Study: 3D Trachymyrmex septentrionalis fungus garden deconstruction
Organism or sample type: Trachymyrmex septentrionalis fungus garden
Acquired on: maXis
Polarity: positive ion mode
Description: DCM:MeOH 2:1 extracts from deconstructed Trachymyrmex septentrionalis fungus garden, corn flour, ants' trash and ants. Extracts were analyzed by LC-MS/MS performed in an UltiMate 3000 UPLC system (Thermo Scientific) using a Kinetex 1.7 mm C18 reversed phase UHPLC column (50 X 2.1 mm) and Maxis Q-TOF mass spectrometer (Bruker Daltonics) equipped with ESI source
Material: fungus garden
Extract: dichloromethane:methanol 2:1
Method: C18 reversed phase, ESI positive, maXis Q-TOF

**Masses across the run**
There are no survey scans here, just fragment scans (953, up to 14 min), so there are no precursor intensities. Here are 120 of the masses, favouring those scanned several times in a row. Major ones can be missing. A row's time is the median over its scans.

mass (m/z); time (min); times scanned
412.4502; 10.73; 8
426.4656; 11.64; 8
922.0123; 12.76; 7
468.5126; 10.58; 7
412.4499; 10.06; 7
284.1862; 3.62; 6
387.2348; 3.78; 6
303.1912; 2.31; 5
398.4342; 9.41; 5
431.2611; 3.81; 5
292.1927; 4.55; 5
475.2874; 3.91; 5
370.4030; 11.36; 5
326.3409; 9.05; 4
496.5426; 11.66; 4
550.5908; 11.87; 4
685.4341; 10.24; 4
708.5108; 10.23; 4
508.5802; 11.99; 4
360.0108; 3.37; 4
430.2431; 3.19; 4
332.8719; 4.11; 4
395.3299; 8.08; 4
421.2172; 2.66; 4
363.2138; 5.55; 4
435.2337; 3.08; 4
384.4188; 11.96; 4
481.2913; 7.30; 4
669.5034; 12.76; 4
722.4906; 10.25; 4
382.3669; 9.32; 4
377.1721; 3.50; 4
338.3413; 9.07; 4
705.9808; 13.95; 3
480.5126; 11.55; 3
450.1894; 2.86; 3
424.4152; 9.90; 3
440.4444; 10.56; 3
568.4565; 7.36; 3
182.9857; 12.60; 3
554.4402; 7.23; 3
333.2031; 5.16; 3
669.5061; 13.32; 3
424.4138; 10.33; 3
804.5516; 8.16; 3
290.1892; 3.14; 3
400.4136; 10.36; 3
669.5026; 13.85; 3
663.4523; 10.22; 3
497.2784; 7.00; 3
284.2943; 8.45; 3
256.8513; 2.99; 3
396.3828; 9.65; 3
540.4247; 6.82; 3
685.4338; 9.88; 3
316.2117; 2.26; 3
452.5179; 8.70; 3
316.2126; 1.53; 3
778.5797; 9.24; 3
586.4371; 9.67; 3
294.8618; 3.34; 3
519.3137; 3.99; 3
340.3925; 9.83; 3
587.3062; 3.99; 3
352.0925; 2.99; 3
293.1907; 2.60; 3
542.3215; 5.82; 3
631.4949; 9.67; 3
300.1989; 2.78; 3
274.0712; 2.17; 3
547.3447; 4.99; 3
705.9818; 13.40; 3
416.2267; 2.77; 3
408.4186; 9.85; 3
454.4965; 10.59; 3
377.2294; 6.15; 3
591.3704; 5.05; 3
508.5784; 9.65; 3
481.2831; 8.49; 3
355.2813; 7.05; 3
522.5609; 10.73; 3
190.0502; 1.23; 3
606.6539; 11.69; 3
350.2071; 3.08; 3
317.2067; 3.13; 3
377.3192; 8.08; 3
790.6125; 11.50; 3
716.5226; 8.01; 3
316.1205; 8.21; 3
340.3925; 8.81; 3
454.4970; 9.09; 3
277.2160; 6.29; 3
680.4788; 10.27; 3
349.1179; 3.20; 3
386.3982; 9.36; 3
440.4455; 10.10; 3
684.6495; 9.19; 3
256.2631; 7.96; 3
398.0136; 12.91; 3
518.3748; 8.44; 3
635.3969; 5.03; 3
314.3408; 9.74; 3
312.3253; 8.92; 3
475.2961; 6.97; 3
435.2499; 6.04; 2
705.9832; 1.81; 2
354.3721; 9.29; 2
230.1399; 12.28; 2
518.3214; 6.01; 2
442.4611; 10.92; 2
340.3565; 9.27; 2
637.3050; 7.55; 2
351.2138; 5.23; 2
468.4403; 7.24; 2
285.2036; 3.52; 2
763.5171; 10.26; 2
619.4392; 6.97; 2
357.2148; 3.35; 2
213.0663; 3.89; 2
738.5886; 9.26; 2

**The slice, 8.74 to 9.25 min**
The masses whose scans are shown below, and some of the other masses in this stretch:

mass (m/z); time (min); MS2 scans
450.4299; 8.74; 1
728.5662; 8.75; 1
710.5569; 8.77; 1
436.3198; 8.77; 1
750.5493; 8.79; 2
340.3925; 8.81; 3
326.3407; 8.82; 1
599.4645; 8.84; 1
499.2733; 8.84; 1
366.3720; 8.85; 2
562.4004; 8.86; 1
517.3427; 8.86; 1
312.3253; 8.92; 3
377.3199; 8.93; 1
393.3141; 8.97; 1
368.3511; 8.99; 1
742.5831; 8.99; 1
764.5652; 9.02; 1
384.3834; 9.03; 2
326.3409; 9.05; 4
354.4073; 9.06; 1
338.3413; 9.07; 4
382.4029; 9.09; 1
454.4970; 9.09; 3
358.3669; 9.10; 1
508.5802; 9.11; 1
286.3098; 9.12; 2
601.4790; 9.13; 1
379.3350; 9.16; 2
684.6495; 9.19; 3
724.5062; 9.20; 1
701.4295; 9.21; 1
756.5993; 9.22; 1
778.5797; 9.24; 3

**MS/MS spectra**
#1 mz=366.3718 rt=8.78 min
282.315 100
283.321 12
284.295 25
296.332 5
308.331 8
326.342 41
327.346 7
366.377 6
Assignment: Likely formula C24H47NO ([M+H]+, ion C24H48NO+). (p = 0.75).
Peak assignments: 366.377: C24H48NO+ (precursor); 326.342: C21H44NO+ loss of C3H4; 308.331: C21H42N+ loss of C3H6O; 296.332: C20H42N+ loss of C4H6O; 284.295: C18H38NO+ loss of C6H10; 282.315: C19H40N+ loss of C5H8O

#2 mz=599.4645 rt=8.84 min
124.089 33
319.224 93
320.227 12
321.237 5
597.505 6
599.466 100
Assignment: Ion formula probably C36H64NaO5+. This ion alone may not settle the call. (p = 0.79).
Peak assignments: 599.466: C36H64NaO5+ (precursor); 319.224: C18H32NaO3+

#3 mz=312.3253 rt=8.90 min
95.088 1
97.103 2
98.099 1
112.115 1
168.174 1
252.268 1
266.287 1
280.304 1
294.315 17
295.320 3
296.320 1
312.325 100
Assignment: Likely formula C20H41NO ([M+H]+, ion C20H42NO+). (p = 0.89).
Peak assignments: 312.325: C20H42NO+ (precursor); 294.315: C20H40N+ loss of H2O; 266.287: C18H36N+ loss of C2H6O; 252.268: C17H34N+ loss of C3H8O

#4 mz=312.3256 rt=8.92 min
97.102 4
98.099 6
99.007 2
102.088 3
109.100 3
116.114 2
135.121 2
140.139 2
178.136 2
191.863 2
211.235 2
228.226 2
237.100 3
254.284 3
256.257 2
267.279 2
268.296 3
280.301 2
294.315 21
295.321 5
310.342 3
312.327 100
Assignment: Likely formula C20H41NO ([M+H]+, ion C20H42NO+).

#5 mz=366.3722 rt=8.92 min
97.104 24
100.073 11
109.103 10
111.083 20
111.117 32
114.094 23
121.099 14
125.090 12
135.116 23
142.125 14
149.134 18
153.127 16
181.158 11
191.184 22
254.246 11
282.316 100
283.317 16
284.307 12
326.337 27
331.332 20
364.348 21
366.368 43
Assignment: Probably FA 24:1 amide, C24H47NO, as [M+H]+.

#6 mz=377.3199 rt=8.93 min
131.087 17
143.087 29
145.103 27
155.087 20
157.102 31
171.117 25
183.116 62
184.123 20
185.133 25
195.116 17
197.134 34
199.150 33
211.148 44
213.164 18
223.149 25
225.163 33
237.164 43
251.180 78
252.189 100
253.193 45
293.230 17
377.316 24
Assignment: Ion formula probably C28H41+. (p = 0.73).
Candidates, with the chance of each: 8% CC(C)C(C)C=CC(C)C1CC=C2C3=C(CCC21C)C1(C)CCC(O)CC1=CC3 as [M+H-H2O]+; 7% CC(C)C(C)C=CC(C)C1CCC2C3=CC=C4C=CCCC4(C)C3=CCC21C as [M+H]+; 85% not listed
Peak assignments: 252.189: C19H24+•; 251.180: C19H23+; 237.164: C18H21+; 223.149: C17H19+; 213.164: C16H21+; 211.148: C16H19+; 199.150: C15H19+; 197.134: C15H17+; 195.116: C15H15+; 185.133: C14H17+; 183.116: C14H15+; 171.117: C13H15+; 157.102: C12H13+; 143.087: C11H11+; 131.087: C10H11+

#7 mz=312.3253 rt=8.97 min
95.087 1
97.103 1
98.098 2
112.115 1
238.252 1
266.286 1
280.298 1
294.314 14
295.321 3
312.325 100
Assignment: Ion formula probably C20H42NO+. A better scan would help confirm this.

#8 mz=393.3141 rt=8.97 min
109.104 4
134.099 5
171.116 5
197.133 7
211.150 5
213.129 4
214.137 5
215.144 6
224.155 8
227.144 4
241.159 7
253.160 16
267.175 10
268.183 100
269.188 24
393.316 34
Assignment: Ion formula probably C28H41O+. A better scan would help confirm this. (p = 0.85).
Candidates for C28H40O [M+H]+, with the chance of each: 17% Ergosta-4,6,8(14),22-tetraen-3-one, CC(C)C(C)C=CC(C)C1CCC2=C3C=CC4=CC(=O)CCC4(C)C3CCC21C; 9% CC(C)C(C)C=CC(C)C1CCC2C3C=CC4=CC(=O)CCC4(C)C3=CCC12C; 4% 24-methylenecholesta-4,6,8(14)-trien-3-one, C=C(CCC(C)C1CCC2=C3C=CC4=CC(=O)CCC4(C)C3CCC21C)C(C)C; 70% not listed
Peak assignments: 393.316: C28H41O+ (precursor); 268.183: C19H24O+•; 267.175: C19H23O+; 253.160: C18H21O+; 241.159: C17H21O+; 227.144: C16H19O+; 215.144: C15H19O+; 213.129: C15H17O+; 211.150: C16H19+; 197.133: C15H17+

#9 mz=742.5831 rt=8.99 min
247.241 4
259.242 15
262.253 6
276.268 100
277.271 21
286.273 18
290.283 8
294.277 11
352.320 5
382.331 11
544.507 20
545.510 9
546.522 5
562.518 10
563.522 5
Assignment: [M+H]+ of HexCer 36:2;O3, C42H79NO9. (p = 0.96).
Peak assignments: 562.518: C36H68NO3+; 382.331: C23H44NO3+; 352.320: C22H42NO2+; 276.268: C19H34N+; 262.253: C18H32N+; 259.242: C19H31+

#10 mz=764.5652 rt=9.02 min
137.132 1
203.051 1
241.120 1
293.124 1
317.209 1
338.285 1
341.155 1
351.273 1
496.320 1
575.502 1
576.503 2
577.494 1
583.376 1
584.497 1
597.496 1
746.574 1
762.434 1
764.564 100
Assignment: Elutes with scan 9, and the two masses fit one molecule, C42H79NO9, as [M+H]+ there and [M+Na]+ here. A weak lead: HexCer 36:2;O3, C42H79NO9, [M+Na]+. (p = 0.54).
Peak assignments: 764.564: C42H79NNaO9+ (precursor); 576.503: C36H66NO4+; 351.273: C18H39O6+; 317.209: C18H30NaO3+; 293.124: C12H21O8+; 137.132: C10H17+

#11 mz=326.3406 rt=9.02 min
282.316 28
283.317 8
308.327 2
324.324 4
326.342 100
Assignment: Ion formula probably C21H44NO+. A better scan would help confirm this. (p = 0.82).
Peak assignments: 326.342: C21H44NO+ (precursor); 282.316: C19H40N+ loss of C2H4O

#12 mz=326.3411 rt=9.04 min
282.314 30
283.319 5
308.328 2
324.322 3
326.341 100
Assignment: Ion formula probably C21H44NO+. A better scan would help confirm this.

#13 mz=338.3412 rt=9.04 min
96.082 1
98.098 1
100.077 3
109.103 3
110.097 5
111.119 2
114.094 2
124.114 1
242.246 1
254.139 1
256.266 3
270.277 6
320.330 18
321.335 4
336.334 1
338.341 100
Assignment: Ion formula C22H44NO+; adduct and structure open. A better scan would help confirm this.

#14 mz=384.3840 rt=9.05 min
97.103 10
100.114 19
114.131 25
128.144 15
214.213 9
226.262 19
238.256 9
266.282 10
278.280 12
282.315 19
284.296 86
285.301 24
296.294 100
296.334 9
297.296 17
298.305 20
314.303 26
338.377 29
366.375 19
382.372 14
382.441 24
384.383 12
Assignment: Ion formula C24H50NO2+; adduct and structure open.

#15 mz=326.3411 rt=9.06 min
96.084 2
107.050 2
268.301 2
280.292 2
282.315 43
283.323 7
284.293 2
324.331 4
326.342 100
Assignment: Ion formula C21H44NO+; adduct and structure open. (p = 1.00).
Peak assignments: 326.342: C21H44NO+ (precursor); 282.315: C19H40N+ loss of C2H4O; 268.301: C18H38N+ loss of C3H6O

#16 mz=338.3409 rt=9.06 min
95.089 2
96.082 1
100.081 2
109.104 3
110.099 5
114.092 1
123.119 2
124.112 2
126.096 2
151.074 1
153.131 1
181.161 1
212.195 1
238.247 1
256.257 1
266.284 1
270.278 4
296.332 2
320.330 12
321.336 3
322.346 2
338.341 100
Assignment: Ion formula probably C22H44NO+. (p = 0.89).
Peak assignments: 338.341: C22H44NO+ (precursor); 320.330: C22H42N+ loss of H2O; 296.332: C20H42N+ loss of C2H2O; 270.278: C17H36NO+ loss of C5H8; 266.284: C18H36N+ loss of C4H8O; 181.161: C12H21O+; 124.112: C8H14N+; 114.092: C6H12NO+; 96.082: C6H10N+

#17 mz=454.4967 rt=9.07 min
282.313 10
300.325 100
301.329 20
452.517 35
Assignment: Ion formula probably C30H64NO+. (p = 0.81).
Peak assignments: 300.325: C19H42NO+

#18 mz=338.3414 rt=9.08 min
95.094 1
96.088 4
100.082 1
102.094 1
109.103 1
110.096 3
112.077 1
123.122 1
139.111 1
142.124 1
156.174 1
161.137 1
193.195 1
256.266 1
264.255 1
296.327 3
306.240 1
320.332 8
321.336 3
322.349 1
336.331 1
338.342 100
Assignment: Ion formula probably C22H44NO+.

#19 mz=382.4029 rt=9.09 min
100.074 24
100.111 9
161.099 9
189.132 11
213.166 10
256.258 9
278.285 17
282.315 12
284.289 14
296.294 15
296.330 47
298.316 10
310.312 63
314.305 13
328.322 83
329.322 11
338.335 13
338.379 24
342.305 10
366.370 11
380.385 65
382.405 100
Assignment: No confident formula. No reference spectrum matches.

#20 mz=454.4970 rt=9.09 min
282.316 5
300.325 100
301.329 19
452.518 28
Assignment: Ion formula probably C30H64NO+. (p = 0.81).
Peak assignments: 300.325: C19H42NO+; 282.316: C19H40N+

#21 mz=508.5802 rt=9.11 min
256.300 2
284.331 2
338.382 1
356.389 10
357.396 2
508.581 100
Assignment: Ion formula probably C35H74N+. A better scan would help confirm this.

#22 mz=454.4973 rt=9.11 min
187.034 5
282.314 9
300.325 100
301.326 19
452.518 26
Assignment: Ion formula probably C30H64NO+. (p = 0.81).
Peak assignments: 300.325: C19H42NO+

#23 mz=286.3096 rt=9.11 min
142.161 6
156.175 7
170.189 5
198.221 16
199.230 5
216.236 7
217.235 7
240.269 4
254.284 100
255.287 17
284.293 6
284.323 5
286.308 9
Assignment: Likely formula C18H39NO ([M+H]+, ion C18H40NO+). A better scan would help confirm this. (p = 0.91).
Peak assignments: 286.308: C18H40NO+ (precursor); 254.284: C17H36N+ loss of CH4O; 240.269: C16H34N+ loss of C2H6O; 156.175: C10H22N+

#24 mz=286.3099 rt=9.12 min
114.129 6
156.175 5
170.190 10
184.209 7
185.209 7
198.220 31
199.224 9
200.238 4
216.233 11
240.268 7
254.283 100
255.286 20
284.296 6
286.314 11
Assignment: Ion formula C18H40NO+; adduct and structure open. A better scan would help confirm this.

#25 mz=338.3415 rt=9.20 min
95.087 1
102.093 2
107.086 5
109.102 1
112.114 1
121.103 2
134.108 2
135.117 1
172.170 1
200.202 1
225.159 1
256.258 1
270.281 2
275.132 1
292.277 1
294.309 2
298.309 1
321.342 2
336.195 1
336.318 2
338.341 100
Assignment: Ion formula probably C22H44NO+. A better scan would help confirm this.

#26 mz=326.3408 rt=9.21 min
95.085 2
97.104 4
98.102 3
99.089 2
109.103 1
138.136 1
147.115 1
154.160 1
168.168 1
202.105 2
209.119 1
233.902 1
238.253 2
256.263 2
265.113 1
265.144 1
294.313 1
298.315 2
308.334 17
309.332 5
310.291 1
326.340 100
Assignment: Ion formula probably C21H44NO+. (p = 0.87).
Peak assignments: 326.340: C21H44NO+ (precursor); 308.334: C21H42N+ loss of H2O; 256.263: C16H34NO+ loss of C5H10; 238.253: C16H32N+ loss of C5H12O; 154.160: C10H20N+; 109.103: C8H13+; 95.085: C7H11+

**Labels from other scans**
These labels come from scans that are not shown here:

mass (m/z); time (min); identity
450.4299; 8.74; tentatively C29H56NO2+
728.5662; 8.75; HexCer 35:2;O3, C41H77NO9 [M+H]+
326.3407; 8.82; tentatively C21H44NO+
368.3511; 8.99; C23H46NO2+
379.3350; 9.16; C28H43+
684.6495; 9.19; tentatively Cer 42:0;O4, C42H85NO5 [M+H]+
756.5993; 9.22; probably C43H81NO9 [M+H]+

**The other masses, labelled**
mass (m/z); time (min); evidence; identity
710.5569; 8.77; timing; probably [M+H-H2O]+ of the molecule that gives 728.5662 (HexCer 35:2;O3)
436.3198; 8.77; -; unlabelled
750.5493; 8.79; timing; probably [M+Na]+ of the molecule that gives 728.5662 (HexCer 35:2;O3)
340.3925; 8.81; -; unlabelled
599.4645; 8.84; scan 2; tentatively C36H64NaO5+
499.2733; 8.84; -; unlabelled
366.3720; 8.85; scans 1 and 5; likely FA 24:1 amide, C24H47NO [M+H]+, usually a lab contaminant
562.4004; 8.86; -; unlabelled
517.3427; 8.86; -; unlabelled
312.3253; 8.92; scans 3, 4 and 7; probably C20H41NO [M+H]+
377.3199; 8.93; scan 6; tentatively C28H41+
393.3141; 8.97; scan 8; tentatively C28H41O+
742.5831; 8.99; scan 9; HexCer 36:2;O3, C42H79NO9 [M+H]+
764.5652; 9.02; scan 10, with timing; probably [M+Na]+ of the molecule that gives 742.5831 (HexCer 36:2;O3)
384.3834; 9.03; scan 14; probably C24H50NO2+
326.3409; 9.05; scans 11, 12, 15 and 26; tentatively C21H44NO+
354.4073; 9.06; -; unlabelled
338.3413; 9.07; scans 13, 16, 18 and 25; probably C22H44NO+
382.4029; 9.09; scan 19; unlabelled
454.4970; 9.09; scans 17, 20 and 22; tentatively C30H64NO+
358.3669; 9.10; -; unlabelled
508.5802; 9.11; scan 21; tentatively C35H74N+
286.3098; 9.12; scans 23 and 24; probably C18H39NO [M+H]+
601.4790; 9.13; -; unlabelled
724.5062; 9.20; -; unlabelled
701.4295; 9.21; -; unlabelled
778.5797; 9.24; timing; probably [M+Na]+ of the molecule that gives 756.5993 (C43H81NO9)

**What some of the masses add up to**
- At 8.75 min, 3 masses probably come from one molecule, HexCer 35:2;O3 (C41H77NO9): 728.5662 [M+H]+, 750.5493 [M+Na]+ and 710.5569 [M+H-H2O]+.
- At 8.99 min, 2 masses probably come from one molecule, HexCer 36:2;O3 (C42H79NO9): 742.5831 [M+H]+ and 764.5652 [M+Na]+.
- At 9.22 min, 2 masses probably come from one molecule, C43H81NO9: 756.5993 [M+H]+ and 778.5797 [M+Na]+.